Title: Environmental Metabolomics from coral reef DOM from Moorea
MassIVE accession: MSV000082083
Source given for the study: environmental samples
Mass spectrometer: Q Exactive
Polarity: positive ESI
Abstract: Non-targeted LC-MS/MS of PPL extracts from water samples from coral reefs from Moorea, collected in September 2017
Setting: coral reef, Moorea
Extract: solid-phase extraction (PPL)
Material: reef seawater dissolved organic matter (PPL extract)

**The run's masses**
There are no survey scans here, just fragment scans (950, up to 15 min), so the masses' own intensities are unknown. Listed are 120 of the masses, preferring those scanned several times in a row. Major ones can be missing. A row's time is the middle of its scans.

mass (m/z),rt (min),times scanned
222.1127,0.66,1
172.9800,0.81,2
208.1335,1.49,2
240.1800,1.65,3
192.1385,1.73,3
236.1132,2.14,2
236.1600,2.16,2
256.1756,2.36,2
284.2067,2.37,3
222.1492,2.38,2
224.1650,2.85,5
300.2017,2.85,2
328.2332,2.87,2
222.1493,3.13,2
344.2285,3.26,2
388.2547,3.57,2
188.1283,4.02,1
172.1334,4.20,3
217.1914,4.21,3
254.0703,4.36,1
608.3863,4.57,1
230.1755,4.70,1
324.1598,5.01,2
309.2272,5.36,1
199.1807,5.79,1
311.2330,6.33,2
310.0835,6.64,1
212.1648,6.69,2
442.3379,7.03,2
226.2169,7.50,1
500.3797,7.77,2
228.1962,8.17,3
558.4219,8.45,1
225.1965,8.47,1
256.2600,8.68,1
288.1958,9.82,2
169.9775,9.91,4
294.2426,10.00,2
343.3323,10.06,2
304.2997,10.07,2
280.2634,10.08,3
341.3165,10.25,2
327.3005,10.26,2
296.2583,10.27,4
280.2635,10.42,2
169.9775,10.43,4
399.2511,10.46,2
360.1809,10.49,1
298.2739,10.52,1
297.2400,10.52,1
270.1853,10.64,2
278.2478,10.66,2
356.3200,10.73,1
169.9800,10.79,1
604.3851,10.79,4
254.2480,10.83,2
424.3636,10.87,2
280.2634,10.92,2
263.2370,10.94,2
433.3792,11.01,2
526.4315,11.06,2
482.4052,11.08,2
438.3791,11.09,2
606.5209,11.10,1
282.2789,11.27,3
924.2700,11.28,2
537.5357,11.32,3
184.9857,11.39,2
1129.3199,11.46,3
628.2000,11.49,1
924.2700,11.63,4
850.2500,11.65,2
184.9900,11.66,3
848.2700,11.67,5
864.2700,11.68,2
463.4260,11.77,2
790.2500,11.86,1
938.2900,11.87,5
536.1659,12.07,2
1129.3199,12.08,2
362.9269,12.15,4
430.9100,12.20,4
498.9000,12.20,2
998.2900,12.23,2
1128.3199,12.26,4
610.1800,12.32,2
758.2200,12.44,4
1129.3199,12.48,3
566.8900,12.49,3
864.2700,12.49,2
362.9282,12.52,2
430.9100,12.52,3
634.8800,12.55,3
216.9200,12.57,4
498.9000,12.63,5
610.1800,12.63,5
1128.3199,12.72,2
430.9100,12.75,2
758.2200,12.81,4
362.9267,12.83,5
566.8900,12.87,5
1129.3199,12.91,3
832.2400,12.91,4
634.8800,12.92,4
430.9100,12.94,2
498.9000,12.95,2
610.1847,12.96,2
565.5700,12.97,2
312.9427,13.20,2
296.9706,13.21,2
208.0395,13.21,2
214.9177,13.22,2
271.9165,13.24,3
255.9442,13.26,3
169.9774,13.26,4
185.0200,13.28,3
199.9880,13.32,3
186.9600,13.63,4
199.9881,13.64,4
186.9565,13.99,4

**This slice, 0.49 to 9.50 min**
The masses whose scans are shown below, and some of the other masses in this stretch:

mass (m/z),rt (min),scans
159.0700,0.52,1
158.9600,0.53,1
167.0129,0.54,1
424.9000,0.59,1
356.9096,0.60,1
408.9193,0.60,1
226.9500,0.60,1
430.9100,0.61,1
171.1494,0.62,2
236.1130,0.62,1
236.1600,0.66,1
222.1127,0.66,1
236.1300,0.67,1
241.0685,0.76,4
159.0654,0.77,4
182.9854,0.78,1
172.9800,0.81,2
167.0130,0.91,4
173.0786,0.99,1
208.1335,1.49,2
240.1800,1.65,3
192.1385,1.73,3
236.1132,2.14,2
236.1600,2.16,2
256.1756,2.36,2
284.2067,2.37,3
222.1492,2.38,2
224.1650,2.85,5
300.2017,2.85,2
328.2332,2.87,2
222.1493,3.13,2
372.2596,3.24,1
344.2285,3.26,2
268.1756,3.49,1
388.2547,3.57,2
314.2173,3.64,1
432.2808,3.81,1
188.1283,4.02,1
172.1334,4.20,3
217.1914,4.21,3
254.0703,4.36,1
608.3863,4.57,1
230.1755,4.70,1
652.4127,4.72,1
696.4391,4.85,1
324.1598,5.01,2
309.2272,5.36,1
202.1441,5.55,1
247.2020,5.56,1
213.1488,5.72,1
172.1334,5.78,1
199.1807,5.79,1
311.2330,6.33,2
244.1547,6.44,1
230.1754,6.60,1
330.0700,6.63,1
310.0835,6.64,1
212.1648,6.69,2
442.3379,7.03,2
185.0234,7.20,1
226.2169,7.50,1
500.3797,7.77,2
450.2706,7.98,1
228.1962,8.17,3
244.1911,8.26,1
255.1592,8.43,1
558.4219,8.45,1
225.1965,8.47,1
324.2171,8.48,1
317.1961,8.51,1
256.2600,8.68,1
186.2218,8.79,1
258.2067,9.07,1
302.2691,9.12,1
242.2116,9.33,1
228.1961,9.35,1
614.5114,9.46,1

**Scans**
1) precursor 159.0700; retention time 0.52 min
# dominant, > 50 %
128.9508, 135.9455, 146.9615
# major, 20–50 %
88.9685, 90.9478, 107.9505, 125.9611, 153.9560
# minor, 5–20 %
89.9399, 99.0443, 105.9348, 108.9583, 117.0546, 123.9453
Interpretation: Likely inorganic or metal-containing ion.

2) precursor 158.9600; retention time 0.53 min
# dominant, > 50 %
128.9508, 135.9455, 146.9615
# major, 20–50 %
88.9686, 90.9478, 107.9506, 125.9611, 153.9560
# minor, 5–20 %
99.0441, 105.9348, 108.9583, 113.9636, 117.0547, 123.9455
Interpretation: Likely inorganic or metal-containing ion.

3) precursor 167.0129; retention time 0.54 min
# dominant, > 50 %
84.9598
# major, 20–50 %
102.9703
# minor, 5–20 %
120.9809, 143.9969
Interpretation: Likely inorganic or metal-containing ion.

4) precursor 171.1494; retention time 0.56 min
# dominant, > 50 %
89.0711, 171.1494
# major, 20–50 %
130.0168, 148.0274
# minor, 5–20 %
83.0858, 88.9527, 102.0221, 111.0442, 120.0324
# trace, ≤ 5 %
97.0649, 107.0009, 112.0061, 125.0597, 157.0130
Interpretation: C9H19N2O+; most likely C9H18N2O as [M+H]+. No structure assigned.

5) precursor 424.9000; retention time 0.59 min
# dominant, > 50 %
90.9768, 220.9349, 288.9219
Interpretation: Likely inorganic or metal-containing ion. This scan alone may not settle the call.

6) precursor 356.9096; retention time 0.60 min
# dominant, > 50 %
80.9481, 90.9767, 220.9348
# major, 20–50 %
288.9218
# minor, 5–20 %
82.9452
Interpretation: Likely inorganic or metal-containing ion. This scan alone may not settle the call.

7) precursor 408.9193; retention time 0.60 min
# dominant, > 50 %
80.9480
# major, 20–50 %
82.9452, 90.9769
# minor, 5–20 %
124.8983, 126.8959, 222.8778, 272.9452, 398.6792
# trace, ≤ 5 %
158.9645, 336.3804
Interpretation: Likely inorganic or metal-containing ion. This scan alone may not settle the call.

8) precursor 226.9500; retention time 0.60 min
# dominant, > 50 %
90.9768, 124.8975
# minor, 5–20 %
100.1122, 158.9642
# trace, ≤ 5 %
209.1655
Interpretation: Likely salt cluster ion.

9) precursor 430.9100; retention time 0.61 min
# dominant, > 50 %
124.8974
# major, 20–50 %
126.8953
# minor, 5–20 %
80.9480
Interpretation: Likely salt cluster ion.

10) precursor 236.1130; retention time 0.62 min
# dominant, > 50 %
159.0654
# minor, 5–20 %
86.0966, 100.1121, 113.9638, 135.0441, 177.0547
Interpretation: [M+NH4]+ of C9H14O6; a weak lead is triacetin, CC(=O)OCC(COC(C)=O)OC(C)=O or something close to it.
Peak formulas, by exact mass: 135.0441 = C8H7O2+; 159.0654 = C7H11O4+
Structure candidates for C9H14O6 [M+NH4]+, most likely first: 0.38 triacetin, CC(=O)OCC(COC(C)=O)OC(C)=O; 0.62 not listed

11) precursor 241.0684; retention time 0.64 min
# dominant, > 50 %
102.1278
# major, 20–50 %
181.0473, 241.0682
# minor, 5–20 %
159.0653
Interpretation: Ion formula C9H14NaO6+; adduct and structure open. This scan alone may not settle the call. Some main peaks are unassigned, so the spectrum may be mixed.

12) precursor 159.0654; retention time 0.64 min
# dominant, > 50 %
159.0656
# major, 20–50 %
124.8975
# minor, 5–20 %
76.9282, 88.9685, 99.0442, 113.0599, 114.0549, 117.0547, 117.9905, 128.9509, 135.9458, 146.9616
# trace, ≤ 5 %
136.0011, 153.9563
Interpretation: Tentative composition C7H11O4+. Possibly formed in the source.

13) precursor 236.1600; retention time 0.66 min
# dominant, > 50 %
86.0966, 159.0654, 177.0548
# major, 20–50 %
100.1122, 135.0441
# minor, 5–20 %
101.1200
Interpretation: Fragments with one fitting formula: 100.1122 C6H14N+, 86.0966 C5H12N+.

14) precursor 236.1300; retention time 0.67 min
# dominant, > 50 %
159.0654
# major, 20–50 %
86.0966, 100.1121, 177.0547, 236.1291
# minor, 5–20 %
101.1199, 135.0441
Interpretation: Fragments with one fitting formula: 100.1121 C6H14N+, 86.0966 C5H12N+.

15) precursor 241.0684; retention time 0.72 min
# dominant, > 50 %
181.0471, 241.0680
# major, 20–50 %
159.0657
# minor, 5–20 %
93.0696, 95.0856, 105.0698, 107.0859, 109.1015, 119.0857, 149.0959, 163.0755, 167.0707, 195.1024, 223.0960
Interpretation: [M+Na]+ of C9H14O6; probably triacetin, CC(=O)OCC(COC(C)=O)OC(C)=O or a near isomer.
Peak formulas, by exact mass: 93.0696 = C7H9+; 95.0856 = C7H11+; 105.0698 = C8H9+; 159.0657 = C7H11O4+; 167.0707 = C9H11O3+; 181.0471 = C7H10NaO4+; 241.0680 = precursor
Structure candidates for C9H14O6 [M+Na]+, most likely first: 0.34 triacetin, CC(=O)OCC(COC(C)=O)OC(C)=O; 0.66 not listed

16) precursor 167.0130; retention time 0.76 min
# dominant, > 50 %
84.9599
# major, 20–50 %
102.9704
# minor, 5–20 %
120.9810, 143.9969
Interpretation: Likely inorganic or metal-containing ion.

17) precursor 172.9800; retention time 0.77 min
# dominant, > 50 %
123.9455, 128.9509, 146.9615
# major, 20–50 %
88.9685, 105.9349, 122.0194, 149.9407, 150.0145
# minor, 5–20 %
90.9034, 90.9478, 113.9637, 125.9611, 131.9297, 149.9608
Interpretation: Likely inorganic or metal-containing ion.

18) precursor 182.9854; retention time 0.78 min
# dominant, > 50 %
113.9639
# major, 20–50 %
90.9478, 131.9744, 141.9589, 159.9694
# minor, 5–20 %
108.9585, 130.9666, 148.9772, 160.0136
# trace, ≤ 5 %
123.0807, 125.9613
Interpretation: Likely inorganic or metal-containing ion.

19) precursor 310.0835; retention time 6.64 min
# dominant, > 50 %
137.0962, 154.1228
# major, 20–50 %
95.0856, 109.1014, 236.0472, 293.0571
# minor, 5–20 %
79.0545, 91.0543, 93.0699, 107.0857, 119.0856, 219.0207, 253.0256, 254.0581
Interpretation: Tentative composition C15H17ClNO4+.
Peak formulas, by exact mass: 79.0545 = C6H7+; 91.0543 = C7H7+; 93.0699 = C7H9+; 95.0856 = C7H11+; 107.0857 = C8H11+; 109.1014 = C8H13+; 119.0856 = C9H11+; 137.0962 = C9H13O+; 219.0207 = C12H8ClO2+; 236.0472 = C12H11ClNO2+; 253.0256 = C12H10ClO4+; 254.0581 = C12H13ClNO3+; 293.0571 = C15H14ClO4+

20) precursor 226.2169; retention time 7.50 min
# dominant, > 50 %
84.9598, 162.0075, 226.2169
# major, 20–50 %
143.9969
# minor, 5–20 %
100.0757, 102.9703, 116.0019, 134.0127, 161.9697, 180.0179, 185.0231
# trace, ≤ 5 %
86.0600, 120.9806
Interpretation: Ion formula C14H28NO+; adduct and structure open. This ion alone may not settle the call. Some main peaks are unassigned, so the spectrum may be mixed.

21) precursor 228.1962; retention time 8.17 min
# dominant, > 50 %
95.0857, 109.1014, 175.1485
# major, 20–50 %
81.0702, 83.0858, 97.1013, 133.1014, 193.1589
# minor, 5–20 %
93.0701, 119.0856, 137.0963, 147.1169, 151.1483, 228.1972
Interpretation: Ion formula C13H26NO2+; adduct and structure open. Class: Fatty Acyls.
Peak formulas, by exact mass: 81.0702 = C6H9+; 83.0858 = C6H11+; 93.0701 = C7H9+; 95.0857 = C7H11+; 97.1013 = C7H13+; 109.1014 = C8H13+; 119.0856 = C9H11+; 133.1014 = C10H13+; 147.1169 = C11H15+; 151.1483 = C11H19+; 175.1485 = C13H19+; 193.1589 = C13H21O+; 228.1972 = precursor

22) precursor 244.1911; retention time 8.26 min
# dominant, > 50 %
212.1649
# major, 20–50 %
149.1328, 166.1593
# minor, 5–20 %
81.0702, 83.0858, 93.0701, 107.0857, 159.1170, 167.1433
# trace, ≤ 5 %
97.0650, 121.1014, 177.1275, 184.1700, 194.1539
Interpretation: C13H26NO3+; most likely C13H25NO3 as [M+H]+. No structure assigned. Class: Fatty Acyls.
Peak formulas, by exact mass: 81.0702 = C6H9+; 83.0858 = C6H11+; 93.0701 = C7H9+; 97.0650 = C6H9O+; 107.0857 = C8H11+; 121.1014 = C9H13+; 149.1328 = C11H17+; 159.1170 = C12H15+; 166.1593 = C11H20N+; 167.1433 = C11H19O+; 177.1275 = C12H17O+; 184.1700 = C11H22NO+; 194.1539 = C12H20NO+; 212.1649 = C12H22NO2+

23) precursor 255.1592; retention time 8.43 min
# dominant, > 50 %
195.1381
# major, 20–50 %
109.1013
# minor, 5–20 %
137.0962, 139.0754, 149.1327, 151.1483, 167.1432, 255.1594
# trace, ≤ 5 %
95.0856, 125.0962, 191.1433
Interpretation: Ion formula C14H23O4+; adduct and structure open.
Peak formulas, by exact mass: 95.0856 = C7H11+; 109.1013 = C8H13+; 125.0962 = C8H13O+; 137.0962 = C9H13O+; 139.0754 = C8H11O2+; 149.1327 = C11H17+; 151.1483 = C11H19+; 167.1432 = C11H19O+; 191.1433 = C13H19O+; 195.1381 = C12H19O2+; 255.1594 = precursor

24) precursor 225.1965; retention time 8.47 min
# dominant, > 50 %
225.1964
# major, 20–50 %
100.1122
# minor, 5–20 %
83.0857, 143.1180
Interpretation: [M+H]+ of C13H24N2O: Dicyclohexylurea, O=C(NC1CCCCC1)NC1CCCCC1. Class: Organic carbonic acids and derivatives.
Peak formulas, by exact mass: 83.0857 = C6H11+ from *C1CCCCC1; 100.1122 = C6H14N+ from *NC1CCCCC1; 143.1180 = C7H15N2O+ from *NC(=O)NC1CCCCC1; 225.1964 = precursor
Structure candidates for C13H24N2O [M+H]+, most likely first: 0.97 Dicyclohexylurea, O=C(NC1CCCCC1)NC1CCCCC1; 0.03 not listed

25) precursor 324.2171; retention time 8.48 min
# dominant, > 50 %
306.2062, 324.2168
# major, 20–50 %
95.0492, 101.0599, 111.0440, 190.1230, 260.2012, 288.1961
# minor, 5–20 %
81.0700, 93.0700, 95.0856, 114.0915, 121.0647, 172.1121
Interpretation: Ion formula C18H30NO4+; adduct and structure open.
Peak formulas, by exact mass: 81.0700 = C6H9+; 93.0700 = C7H9+; 95.0492 = C6H7O+; 95.0856 = C7H11+; 101.0599 = C5H9O2+; 111.0440 = C6H7O2+; 114.0915 = C6H12NO+; 121.0647 = C8H9O+; 172.1121 = C12H14N+; 190.1230 = C12H16NO+; 260.2012 = C17H26NO+; 288.1961 = C18H26NO2+; 306.2062 = C18H28NO3+; 324.2168 = precursor

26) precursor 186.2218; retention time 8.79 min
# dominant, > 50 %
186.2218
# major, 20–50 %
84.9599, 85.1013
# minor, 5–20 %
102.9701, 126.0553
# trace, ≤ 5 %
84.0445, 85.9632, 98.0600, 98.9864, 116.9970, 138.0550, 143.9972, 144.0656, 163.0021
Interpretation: Ion formula C12H28N+; adduct and structure open.

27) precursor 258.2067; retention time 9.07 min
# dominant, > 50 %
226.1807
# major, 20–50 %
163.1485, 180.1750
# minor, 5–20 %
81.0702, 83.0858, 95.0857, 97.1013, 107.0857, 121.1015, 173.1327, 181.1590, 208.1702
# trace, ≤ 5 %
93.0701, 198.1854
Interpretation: C14H28NO3+; most likely C14H27NO3 as [M+H]+. No structure assigned. Class: Fatty Acyls.
Peak formulas, by exact mass: 81.0702 = C6H9+; 83.0858 = C6H11+; 93.0701 = C7H9+; 95.0857 = C7H11+; 97.1013 = C7H13+; 107.0857 = C8H11+; 121.1015 = C9H13+; 163.1485 = C12H19+; 173.1327 = C13H17+; 180.1750 = C12H22N+; 181.1590 = C12H21O+; 198.1854 = C12H24NO+; 208.1702 = C13H22NO+; 226.1807 = C13H24NO2+
Structure candidates for C14H27NO3 [M+H]+, most likely first: 0.09 COC(=O)CCCCCCCCCCCC(N)=O (in silico); 0.03 14-amino-14-oxotetradecanoic acid, NC(=O)CCCCCCCCCCCCC(=O)O (in silico); 0.88 not listed

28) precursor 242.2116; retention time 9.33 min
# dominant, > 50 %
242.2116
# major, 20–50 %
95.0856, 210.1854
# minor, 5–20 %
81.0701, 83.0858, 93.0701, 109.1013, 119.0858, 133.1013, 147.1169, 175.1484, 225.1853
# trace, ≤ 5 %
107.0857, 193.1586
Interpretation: Ion formula C14H28NO2+; adduct and structure open.
Peak formulas, by exact mass: 81.0701 = C6H9+; 83.0858 = C6H11+; 93.0701 = C7H9+; 95.0856 = C7H11+; 107.0857 = C8H11+; 109.1013 = C8H13+; 119.0858 = C9H11+; 133.1013 = C10H13+; 147.1169 = C11H15+; 175.1484 = C13H19+; 193.1586 = C13H21O+; 210.1854 = C13H24NO+; 225.1853 = C14H25O2+; 242.2116 = precursor

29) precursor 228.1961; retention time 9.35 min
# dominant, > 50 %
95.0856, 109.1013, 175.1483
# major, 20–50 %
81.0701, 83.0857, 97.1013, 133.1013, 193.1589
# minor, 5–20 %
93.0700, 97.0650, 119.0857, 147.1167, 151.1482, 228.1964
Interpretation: Ion formula C13H26NO2+; adduct and structure open. Class: Fatty Acyls.
Peak formulas, by exact mass: 81.0701 = C6H9+; 83.0857 = C6H11+; 93.0700 = C7H9+; 95.0856 = C7H11+; 97.0650 = C6H9O+; 97.1013 = C7H13+; 109.1013 = C8H13+; 119.0857 = C9H11+; 133.1013 = C10H13+; 147.1167 = C11H15+; 151.1482 = C11H19+; 175.1483 = C13H19+; 193.1589 = C13H21O+; 228.1964 = precursor

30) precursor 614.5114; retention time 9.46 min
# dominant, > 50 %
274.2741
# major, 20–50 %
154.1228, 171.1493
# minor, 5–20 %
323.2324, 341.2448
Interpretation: Tentative formulas, best first: C34H68N3O6+ 0.12.

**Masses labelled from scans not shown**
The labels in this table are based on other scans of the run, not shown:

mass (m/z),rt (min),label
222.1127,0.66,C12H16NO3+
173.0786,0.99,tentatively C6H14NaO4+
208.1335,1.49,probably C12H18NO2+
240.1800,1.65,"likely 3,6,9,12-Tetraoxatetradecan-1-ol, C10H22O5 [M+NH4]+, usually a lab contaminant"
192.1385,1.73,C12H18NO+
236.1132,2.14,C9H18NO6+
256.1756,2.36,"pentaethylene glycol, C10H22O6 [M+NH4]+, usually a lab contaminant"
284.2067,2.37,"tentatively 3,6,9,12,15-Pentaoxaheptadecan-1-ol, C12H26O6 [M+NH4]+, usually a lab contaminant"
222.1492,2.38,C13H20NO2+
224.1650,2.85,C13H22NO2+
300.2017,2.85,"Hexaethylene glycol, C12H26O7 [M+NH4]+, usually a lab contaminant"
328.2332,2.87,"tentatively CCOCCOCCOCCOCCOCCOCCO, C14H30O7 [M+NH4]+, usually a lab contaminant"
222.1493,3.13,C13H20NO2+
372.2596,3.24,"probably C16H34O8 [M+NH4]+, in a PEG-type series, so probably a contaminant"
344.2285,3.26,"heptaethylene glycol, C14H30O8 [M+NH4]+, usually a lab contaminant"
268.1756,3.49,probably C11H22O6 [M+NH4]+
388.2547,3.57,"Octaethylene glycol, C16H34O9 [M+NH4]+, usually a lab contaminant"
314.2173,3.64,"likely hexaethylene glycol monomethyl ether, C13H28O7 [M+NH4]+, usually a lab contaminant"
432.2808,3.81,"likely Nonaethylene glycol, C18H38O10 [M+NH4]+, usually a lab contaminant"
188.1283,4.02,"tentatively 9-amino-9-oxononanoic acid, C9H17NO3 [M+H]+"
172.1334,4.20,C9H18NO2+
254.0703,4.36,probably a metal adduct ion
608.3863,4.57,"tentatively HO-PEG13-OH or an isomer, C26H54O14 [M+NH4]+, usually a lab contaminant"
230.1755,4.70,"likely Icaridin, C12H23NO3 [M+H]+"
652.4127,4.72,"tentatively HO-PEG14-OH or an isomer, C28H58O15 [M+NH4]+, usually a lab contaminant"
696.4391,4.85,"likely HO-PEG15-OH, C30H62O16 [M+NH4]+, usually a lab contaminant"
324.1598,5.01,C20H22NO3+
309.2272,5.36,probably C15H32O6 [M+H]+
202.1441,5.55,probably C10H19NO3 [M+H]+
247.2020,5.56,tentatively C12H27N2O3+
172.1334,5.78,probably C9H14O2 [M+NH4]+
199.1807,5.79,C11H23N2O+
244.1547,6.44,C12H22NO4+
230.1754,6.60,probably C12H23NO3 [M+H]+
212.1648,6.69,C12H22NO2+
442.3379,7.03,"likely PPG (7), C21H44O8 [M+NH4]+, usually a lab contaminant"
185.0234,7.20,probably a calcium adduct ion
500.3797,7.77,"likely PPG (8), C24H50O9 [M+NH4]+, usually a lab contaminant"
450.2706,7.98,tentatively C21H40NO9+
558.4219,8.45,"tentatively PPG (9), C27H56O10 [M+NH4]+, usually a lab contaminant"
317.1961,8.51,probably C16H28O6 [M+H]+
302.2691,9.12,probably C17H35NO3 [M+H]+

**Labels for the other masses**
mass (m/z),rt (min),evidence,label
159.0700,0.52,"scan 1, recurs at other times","probably an inorganic or metal-containing ion (perhaps background, or a peak's tail)"
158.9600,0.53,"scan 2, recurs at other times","probably an inorganic or metal-containing ion (perhaps background, or a peak's tail)"
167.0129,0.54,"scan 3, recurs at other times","probably an inorganic or metal-containing ion (perhaps background, or a peak's tail)"
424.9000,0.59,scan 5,probably an inorganic or metal-containing ion
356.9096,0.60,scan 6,probably an inorganic or metal-containing ion
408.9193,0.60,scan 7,probably an inorganic or metal-containing ion
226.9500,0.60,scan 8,probably a salt cluster ion
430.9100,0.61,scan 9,probably a salt cluster ion
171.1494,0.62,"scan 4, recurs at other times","probably C9H18N2O [M+H]+ (perhaps background, or a peak's tail)"
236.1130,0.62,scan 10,"tentatively triacetin or an isomer, C9H14O6 [M+NH4]+"
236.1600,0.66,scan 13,not assigned
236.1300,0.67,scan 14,not assigned
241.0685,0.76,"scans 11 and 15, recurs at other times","likely triacetin or an isomer, C9H14O6 [M+Na]+ (perhaps background, or a peak's tail)"
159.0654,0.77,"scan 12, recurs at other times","tentatively C7H11O4+ (perhaps background, or a peak's tail)"
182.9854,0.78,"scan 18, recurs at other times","probably an inorganic or metal-containing ion (perhaps background, or a peak's tail)"
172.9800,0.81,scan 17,probably an inorganic or metal-containing ion
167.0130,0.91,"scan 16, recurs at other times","probably an inorganic or metal-containing ion (perhaps background, or a peak's tail)"
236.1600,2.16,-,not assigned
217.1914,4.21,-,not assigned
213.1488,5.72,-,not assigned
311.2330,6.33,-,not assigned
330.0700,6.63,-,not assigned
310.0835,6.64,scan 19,tentatively C15H17ClNO4+
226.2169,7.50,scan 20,probably C14H28NO+ (the spectrum may be mixed)
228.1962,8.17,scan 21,C13H26NO2+
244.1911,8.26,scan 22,probably C13H25NO3 [M+H]+
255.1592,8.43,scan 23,C14H23O4+
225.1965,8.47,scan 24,"Dicyclohexylurea, C13H24N2O [M+H]+, usually a lab contaminant"
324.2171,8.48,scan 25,C18H30NO4+
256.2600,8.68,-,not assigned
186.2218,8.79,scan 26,probably C12H28N+
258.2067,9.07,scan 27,probably C14H27NO3 [M+H]+
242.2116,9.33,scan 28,C14H28NO2+
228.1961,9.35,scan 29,C13H26NO2+
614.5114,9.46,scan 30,not assigned